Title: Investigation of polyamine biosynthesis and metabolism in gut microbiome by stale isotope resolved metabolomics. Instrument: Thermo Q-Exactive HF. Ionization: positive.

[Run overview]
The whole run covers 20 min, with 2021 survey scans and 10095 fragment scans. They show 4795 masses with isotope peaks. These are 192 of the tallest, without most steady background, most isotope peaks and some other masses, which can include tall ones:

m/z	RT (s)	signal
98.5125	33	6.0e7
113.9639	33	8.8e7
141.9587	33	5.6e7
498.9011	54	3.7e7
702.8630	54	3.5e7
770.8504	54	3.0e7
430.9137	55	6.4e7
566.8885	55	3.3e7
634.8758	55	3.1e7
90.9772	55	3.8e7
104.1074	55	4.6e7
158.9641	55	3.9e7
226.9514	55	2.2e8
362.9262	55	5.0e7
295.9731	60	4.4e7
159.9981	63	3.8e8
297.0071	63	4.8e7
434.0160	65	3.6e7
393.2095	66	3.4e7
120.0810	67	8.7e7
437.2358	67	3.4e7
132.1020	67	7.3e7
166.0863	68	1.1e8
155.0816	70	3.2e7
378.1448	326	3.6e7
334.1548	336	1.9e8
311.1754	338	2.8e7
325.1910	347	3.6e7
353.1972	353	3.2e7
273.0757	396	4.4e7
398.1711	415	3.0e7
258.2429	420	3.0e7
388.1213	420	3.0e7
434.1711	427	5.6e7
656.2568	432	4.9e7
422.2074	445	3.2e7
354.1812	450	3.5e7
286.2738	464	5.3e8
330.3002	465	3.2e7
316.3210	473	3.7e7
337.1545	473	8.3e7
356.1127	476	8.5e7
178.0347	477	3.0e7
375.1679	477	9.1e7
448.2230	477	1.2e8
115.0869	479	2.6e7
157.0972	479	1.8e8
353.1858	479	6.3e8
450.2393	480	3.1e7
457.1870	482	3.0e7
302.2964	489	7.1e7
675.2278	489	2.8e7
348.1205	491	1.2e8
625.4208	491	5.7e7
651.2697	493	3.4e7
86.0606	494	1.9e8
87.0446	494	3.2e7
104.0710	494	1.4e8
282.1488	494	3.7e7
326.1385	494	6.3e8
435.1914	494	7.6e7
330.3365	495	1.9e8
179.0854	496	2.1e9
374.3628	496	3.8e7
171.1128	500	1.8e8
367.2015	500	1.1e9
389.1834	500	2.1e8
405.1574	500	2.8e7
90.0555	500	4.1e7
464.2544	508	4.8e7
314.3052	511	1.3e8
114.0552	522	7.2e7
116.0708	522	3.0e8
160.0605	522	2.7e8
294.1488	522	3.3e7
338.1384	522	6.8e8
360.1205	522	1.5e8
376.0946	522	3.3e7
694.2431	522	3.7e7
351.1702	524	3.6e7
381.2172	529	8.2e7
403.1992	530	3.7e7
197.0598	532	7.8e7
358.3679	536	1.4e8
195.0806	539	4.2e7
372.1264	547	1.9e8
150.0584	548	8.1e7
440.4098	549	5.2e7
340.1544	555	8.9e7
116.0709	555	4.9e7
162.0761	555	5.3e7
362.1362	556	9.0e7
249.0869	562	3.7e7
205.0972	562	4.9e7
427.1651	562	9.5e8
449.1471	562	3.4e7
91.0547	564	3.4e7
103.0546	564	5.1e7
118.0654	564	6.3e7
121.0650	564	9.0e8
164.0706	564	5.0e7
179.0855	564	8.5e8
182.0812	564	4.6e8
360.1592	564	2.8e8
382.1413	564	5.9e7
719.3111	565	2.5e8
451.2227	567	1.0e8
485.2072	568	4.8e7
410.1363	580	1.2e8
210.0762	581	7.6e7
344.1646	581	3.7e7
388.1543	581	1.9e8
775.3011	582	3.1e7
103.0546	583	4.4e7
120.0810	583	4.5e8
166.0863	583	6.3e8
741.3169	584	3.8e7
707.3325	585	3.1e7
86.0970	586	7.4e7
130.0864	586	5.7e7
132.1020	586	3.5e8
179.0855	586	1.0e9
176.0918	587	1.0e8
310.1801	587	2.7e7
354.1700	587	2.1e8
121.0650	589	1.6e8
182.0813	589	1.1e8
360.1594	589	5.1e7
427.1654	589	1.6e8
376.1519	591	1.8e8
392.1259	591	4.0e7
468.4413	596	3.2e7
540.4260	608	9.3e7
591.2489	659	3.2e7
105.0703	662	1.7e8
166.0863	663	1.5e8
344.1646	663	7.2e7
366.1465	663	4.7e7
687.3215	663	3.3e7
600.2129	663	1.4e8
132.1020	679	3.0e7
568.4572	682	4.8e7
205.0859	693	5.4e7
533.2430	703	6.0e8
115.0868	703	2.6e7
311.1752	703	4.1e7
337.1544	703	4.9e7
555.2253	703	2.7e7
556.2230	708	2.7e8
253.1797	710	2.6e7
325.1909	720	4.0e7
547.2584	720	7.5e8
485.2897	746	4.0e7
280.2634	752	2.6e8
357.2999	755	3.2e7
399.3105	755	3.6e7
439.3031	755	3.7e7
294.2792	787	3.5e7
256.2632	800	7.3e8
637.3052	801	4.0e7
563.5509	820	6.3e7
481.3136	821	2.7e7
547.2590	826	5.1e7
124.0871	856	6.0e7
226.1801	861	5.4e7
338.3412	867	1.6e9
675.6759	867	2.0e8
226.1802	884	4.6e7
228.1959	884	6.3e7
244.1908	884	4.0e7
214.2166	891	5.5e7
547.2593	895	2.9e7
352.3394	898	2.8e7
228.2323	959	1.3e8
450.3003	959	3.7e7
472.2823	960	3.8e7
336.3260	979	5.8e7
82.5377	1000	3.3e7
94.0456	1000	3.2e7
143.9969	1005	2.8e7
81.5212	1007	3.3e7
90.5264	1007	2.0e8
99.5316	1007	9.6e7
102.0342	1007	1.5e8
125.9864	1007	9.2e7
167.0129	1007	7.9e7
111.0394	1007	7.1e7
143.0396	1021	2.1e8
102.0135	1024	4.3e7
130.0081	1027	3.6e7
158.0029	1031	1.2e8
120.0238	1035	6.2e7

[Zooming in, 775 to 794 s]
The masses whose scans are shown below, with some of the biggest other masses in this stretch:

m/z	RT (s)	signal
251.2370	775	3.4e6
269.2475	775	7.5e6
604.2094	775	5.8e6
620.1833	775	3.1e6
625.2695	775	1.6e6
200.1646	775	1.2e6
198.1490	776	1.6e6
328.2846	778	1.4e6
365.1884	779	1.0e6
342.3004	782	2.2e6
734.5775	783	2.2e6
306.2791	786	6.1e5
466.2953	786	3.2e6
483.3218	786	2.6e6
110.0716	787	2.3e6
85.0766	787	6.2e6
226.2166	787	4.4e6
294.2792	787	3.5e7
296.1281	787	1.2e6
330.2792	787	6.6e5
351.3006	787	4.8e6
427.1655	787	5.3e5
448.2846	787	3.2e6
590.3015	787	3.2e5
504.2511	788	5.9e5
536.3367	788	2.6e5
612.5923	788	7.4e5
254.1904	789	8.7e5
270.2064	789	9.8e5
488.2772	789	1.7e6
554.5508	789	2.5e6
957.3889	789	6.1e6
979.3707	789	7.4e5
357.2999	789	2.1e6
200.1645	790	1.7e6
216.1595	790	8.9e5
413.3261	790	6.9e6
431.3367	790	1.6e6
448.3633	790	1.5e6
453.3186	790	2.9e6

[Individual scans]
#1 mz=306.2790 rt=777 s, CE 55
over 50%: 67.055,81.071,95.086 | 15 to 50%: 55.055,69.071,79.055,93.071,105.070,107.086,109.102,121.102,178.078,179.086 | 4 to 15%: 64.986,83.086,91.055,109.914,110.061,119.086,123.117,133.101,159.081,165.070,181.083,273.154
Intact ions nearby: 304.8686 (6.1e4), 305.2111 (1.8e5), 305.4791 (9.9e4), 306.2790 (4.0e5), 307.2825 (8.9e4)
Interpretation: Ion formula probably C20H36NO+. Estimated probability 0.80.
Assigned peaks:
  55.055 C4H7+
  67.055 C5H7+
  69.071 C5H9+
  79.055 C6H7+
  81.071 C6H9+
  83.086 C6H11+
  91.055 C7H7+
  93.071 C7H9+
  95.086 C7H11+
  105.070 C8H9+
  107.086 C8H11+
  109.102 C8H13+
  110.061 C6H8NO+
  119.086 C9H11+
  121.102 C9H13+
  123.117 C9H15+
  133.101 C10H13+

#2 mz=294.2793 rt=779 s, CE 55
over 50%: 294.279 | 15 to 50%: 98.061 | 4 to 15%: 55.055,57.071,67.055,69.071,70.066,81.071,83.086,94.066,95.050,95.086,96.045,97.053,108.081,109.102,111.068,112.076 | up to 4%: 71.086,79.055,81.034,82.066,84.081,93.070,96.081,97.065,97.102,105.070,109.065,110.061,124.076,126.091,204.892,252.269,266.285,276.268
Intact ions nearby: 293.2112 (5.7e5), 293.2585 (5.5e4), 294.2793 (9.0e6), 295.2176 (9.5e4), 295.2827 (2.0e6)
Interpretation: Ion C19H36NO+, likely [M+H]+ of C19H35NO; structure open. Estimated probability 0.85.
Assigned peaks:
  55.055 C4H7+
  57.071 C4H9+
  67.055 C5H7+
  69.071 C5H9+
  70.066 C4H8N+
  71.086 C5H11+
  79.055 C6H7+
  81.071 C6H9+
  82.066 C5H8N+
  83.086 C6H11+
  84.081 C5H10N+
  93.070 C7H9+
  94.066 C6H8N+
  95.050 C6H7O+
  95.086 C7H11+
  96.045 C5H6NO+
  96.081 C6H10N+
  97.065 C6H9O+
  97.102 C7H13+
  98.061 C5H8NO+
  105.070 C8H9+
  108.081 C7H10N+
  109.065 C7H9O+
  109.102 C8H13+
  110.061 C6H8NO+
  112.076 C6H10NO+
  126.091 C7H12NO+
  252.269 C17H34N+ loss of C2H2O
  266.285 C18H36N+ loss of CO
  294.279 precursor

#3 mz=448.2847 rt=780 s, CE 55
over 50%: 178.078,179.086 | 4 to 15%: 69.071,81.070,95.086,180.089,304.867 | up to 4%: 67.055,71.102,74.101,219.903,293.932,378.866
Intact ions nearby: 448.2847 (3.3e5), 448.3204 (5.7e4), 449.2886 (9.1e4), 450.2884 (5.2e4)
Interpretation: Ion formula probably C29H38NO3+. Estimated probability 0.83.
Assigned peaks:
  69.071 C5H9+
  81.070 C6H9+
  95.086 C7H11+
  178.078 C14H10+•
  179.086 C14H11+

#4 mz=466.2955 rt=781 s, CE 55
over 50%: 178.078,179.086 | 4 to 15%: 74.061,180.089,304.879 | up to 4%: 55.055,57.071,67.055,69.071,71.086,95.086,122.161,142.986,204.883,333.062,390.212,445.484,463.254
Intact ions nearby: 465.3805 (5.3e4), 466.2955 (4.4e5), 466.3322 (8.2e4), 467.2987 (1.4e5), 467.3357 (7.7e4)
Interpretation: Ion formula probably C29H40NO4+. Estimated probability 0.83. Likely class: Fluorenes.
Assigned peaks:
  74.061 C3H8NO+
  178.078 C14H10+•
  179.086 C14H11+

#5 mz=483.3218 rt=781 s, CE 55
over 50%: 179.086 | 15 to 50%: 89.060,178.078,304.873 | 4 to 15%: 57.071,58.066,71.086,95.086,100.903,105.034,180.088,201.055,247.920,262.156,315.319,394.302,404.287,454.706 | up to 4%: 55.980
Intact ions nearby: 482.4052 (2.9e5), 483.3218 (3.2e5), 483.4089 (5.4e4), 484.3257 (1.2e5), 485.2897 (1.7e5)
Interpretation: Appears at about the same time as scan 4, and together they fit one molecule, C29H39NO4, as [M+H]+ there and [M+NH4]+ here. The ion is then C29H43N2O4+.
Assigned peaks:
  57.071 C4H9+
  58.066 C3H8N+
  71.086 C5H11+
  95.086 C7H11+
  105.034 C7H5O+
  178.078 C14H10+•
  179.086 C14H11+
  201.055 C12H9O3+

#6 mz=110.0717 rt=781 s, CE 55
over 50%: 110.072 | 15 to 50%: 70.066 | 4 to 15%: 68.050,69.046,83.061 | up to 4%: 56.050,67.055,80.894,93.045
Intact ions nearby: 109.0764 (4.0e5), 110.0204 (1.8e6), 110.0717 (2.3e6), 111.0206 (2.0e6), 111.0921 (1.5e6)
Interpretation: Composition C5H8N3+; not identified further. Estimated probability 1.00.
Assigned peaks:
  56.050 C3H6N+ loss of C2H2N2
  68.050 C4H6N+ loss of CH2N2
  69.046 C3H5N2+ loss of C2H3N
  70.066 C4H8N+ loss of CN2
  83.061 C4H7N2+ loss of HCN
  93.045 C5H5N2+ loss of NH3
  110.072 precursor

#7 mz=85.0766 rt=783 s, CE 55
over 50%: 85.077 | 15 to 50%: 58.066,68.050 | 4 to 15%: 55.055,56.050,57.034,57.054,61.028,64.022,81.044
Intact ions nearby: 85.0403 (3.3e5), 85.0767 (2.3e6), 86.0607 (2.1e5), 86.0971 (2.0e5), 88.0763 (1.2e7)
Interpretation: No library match. No confident formula. Mass differences fit NH3 to 68.050, HCN to 58.066.

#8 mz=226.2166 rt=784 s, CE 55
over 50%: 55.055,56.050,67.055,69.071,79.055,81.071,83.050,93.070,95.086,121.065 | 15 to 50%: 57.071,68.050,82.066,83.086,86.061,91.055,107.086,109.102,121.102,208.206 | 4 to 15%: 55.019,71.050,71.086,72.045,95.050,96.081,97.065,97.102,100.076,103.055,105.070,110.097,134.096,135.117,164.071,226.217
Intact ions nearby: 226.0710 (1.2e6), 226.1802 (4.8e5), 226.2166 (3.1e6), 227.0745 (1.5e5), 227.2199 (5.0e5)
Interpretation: Ion C14H28NO+, likely [M+H]+ of C14H27NO; structure open. Estimated probability 0.75.
Assigned peaks:
  55.019 C3H3O+
  55.055 C4H7+
  56.050 C3H6N+
  57.071 C4H9+
  67.055 C5H7+
  68.050 C4H6N+
  69.071 C5H9+
  71.050 C4H7O+
  71.086 C5H11+
  72.045 C3H6NO+
  79.055 C6H7+
  81.071 C6H9+
  82.066 C5H8N+
  83.050 C5H7O+
  83.086 C6H11+
  86.061 C4H8NO+
  91.055 C7H7+
  93.070 C7H9+
  95.050 C6H7O+
  95.086 C7H11+
  96.081 C6H10N+
  97.065 C6H9O+
  97.102 C7H13+
  100.076 C5H10NO+
  105.070 C8H9+
  107.086 C8H11+
  109.102 C8H13+
  110.097 C7H12N+
  121.102 C9H13+
  208.206 C14H26N+ loss of H2O
  226.217 precursor

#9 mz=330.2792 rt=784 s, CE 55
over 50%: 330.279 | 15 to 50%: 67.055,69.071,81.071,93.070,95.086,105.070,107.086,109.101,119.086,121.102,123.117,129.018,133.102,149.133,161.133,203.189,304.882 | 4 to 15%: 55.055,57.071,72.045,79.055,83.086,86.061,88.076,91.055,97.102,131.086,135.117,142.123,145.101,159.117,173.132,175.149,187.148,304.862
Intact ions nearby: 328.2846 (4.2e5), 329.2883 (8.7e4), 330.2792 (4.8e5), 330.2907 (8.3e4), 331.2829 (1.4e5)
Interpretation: Composition C22H36NO+; not identified further. Estimated probability 0.99.
Assigned peaks:
  55.055 C4H7+
  57.071 C4H9+
  67.055 C5H7+
  69.071 C5H9+
  72.045 C3H6NO+
  79.055 C6H7+
  81.071 C6H9+
  83.086 C6H11+
  86.061 C4H8NO+
  88.076 C4H10NO+
  91.055 C7H7+
  93.070 C7H9+
  95.086 C7H11+
  97.102 C7H13+
  105.070 C8H9+
  107.086 C8H11+
  109.101 C8H13+
  119.086 C9H11+
  121.102 C9H13+
  123.117 C9H15+
  131.086 C10H11+
  133.102 C10H13+
  135.117 C10H15+
  142.123 C8H16NO+
  145.101 C11H13+
  149.133 C11H17+
  159.117 C12H15+
  161.133 C12H17+
  173.132 C13H17+
  175.149 C13H19+
  187.148 C14H19+
  330.279 precursor

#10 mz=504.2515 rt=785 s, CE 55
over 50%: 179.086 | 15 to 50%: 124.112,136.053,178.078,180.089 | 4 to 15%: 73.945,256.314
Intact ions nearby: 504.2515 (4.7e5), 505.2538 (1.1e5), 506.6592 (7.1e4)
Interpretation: Appears at about the same time as scan 5, and the two masses fit one molecule, C29H39NO4, as [M+NH4]+ there and [M+K]+ here. So this ion is probably C29H39KNO4+.
Assigned peaks:
  124.112 C8H14N+
  136.053 C6H11KN+
  178.078 C14H10+•
  179.086 C14H11+

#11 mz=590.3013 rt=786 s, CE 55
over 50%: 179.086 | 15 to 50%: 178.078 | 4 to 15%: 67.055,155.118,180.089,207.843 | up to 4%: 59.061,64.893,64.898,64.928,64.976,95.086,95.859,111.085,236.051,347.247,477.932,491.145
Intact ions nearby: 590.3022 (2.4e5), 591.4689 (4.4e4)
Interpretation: Ion formula probably C37H40N3O4+. Estimated probability 0.68.
Assigned peaks:
  67.055 C5H7+
  155.118 C8H15N2O+
  178.078 C14H10+•
  179.086 C14H11+
Ranked candidates for C37H39N3O4 [M+H]+:
  CN(CCCNC(=O)OCC1c2ccccc2-c2ccccc21)CCCNC(=O)OCC1c2ccccc2-c2ccccc21 (in silico), p=0.09
  O=C(NCCCCNCCCNC(=O)OCC1c2ccccc2-c2ccccc21)OCC1c2ccccc2-c2ccccc21 (in silico), p=0.05
  NCCCNCCCCN(C(=O)OCC1c2ccccc2-c2ccccc21)C(=O)OCC1c2ccccc2-c2ccccc21, p=0.03
  something else, p=0.83

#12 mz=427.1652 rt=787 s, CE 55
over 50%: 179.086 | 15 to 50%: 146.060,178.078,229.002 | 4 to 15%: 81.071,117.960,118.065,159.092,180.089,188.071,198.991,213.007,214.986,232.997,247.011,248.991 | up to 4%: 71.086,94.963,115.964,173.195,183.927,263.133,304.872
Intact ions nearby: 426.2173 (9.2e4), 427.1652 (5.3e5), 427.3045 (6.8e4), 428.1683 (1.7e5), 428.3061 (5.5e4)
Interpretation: [M+H]+ of C26H22N2O4, probably O=C(NC(Cc1c[nH]c2ccccc12)C(=O)O)OCC1c2ccccc2-c2ccccc21. Estimated probability 0.86. Likely class: Fluorenes.
Assigned peaks:
  81.071 C6H9+
  118.065 C8H8N+ (*c1c[nH]c2ccccc12)
  146.060 C9H8NO+
  159.092 C10H11N2+ tryptophan immonium
  178.078 C14H10+•
  179.086 C14H11+ (*CC1c2ccccc2-c2ccccc21)
  188.071 C11H10NO2+ (*C(Cc1c[nH]c2ccccc12)C(=O)O)
Ranked candidates for C26H22N2O4 [M+H]+:
  O=C(NC(Cc1c[nH]c2ccccc12)C(=O)O)OCC1c2ccccc2-c2ccccc21, p=0.86
  something else, p=0.14

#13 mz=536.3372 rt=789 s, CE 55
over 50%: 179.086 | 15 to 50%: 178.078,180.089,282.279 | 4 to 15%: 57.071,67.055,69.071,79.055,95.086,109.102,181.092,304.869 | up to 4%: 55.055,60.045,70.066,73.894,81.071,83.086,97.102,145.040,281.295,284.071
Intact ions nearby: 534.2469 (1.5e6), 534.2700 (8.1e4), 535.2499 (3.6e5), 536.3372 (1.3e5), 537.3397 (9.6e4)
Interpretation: Ion formula probably C33H46NO5+. Estimated probability 0.51.
Assigned peaks:
  57.071 C4H9+
  67.055 C5H7+
  69.071 C5H9+
  79.055 C6H7+
  95.086 C7H11+
  109.102 C8H13+
  178.078 C14H10+•
  179.086 C14H11+

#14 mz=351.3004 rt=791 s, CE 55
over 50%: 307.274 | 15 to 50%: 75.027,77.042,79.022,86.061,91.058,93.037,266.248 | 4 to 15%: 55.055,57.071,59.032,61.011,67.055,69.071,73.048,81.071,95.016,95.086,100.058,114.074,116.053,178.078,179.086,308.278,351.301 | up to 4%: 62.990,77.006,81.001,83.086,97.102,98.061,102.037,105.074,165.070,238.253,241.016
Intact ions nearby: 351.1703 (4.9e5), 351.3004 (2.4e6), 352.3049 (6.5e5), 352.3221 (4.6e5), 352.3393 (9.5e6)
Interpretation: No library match. No confident formula. By mass alone: 86.061 C4H8NO+, 81.071 C6H9+, 69.071 C5H9+.

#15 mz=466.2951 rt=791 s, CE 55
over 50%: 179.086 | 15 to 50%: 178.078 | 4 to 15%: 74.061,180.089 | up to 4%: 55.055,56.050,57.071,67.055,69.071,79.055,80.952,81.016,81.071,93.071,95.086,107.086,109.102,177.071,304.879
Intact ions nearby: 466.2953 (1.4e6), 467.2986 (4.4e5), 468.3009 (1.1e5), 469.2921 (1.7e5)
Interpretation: Appears at about the same time as scan 5, and together they fit one molecule, C29H39NO4, as [M+NH4]+ there and [M+H]+ here. So this ion is probably C29H40NO4+.
Assigned peaks:
  74.061 C3H8NO+
  178.078 C14H10+•
  179.086 C14H11+
Ranked candidates for C29H39NO4 [M+H]+:
  2-(9H-fluoren-9-ylmethoxycarbonylamino)tetradecanoic acid, CCCCCCCCCCCCC(NC(=O)OCC1c2ccccc2-c2ccccc21)C(=O)O, p=0.19
  14-(9H-fluoren-9-ylmethoxycarbonylamino)tetradecanoic acid, O=C(O)CCCCCCCCCCCCCNC(=O)OCC1c2ccccc2-c2ccccc21, p=0.04
  something else, p=0.77

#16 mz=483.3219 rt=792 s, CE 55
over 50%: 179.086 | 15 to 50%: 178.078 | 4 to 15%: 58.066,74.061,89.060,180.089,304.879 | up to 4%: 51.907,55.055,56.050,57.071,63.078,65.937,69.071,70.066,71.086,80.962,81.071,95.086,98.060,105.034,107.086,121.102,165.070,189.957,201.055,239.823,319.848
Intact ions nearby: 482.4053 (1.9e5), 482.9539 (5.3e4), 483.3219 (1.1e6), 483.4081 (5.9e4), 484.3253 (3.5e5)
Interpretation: Appears at about the same time as scan 4, and the two masses fit one molecule, C29H39NO4, as [M+H]+ there and [M+NH4]+ here. So this ion is probably C29H43N2O4+.
Assigned peaks:
  58.066 C3H8N+
  74.061 C3H8NO+
  178.078 C14H10+•
  179.086 C14H11+

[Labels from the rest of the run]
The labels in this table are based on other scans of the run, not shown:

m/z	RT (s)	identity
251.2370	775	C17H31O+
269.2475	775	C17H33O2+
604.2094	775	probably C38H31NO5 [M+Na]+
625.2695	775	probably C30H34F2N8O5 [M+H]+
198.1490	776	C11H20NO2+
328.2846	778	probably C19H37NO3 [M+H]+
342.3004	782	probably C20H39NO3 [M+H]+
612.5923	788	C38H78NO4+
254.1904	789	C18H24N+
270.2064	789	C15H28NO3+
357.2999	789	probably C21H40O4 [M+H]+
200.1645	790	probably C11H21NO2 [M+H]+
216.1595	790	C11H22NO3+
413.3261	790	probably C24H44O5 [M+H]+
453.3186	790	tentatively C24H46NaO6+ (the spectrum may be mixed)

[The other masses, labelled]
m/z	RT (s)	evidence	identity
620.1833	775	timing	probably [M+K]+ of the molecule that gives 604.2094 (C38H31NO5)
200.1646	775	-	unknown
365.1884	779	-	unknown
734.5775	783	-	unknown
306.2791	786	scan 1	tentatively C20H36NO+
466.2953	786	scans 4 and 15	probably C29H39NO4 [M+H]+
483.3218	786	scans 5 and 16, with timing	probably [M+NH4]+ of the molecule that gives 466.2953 (C29H39NO4)
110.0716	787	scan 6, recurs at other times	C5H8N3+ (perhaps background, or a peak's tail)
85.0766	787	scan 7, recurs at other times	unknown (perhaps background, or a peak's tail)
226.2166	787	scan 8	probably C14H27NO [M+H]+
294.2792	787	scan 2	probably C19H35NO [M+H]+
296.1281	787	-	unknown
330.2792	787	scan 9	C22H36NO+
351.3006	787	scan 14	unknown
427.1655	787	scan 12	likely O=C(NC(Cc1c[nH]c2ccccc12)C(=O)O)OCC1c2ccccc2-c2ccccc21, C26H22N2O4 [M+H]+
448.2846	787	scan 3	tentatively C29H38NO3+
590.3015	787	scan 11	tentatively C37H40N3O4+
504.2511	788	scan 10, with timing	probably [M+K]+ of the molecule that gives 466.2953 (C29H39NO4)
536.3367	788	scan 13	tentatively C33H46NO5+
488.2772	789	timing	probably [M+Na]+ of the molecule that gives 466.2953 (C29H39NO4)
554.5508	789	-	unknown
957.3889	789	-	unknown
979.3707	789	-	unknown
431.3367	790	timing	probably [M+H]+ of the molecule that gives 453.3186 (tentatively C24H46O6)
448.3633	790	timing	probably [M+NH4]+ of the molecule that gives 453.3186 (tentatively C24H46O6)

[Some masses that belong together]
- At 775 s, 2 masses probably come from one molecule, C38H31NO5: 604.2094 [M+Na]+ and 620.1833 [M+K]+.
- At 786 s, 4 masses probably come from one molecule, C29H39NO4: 466.2953 [M+H]+, 488.2772 [M+Na]+, 483.3218 [M+NH4]+ and 504.2511 [M+K]+.
- At 790 s, 3 masses probably come from one molecule, C24H46O6: 453.3186 [M+Na]+, 431.3367 [M+H]+ and 448.3633 [M+NH4]+.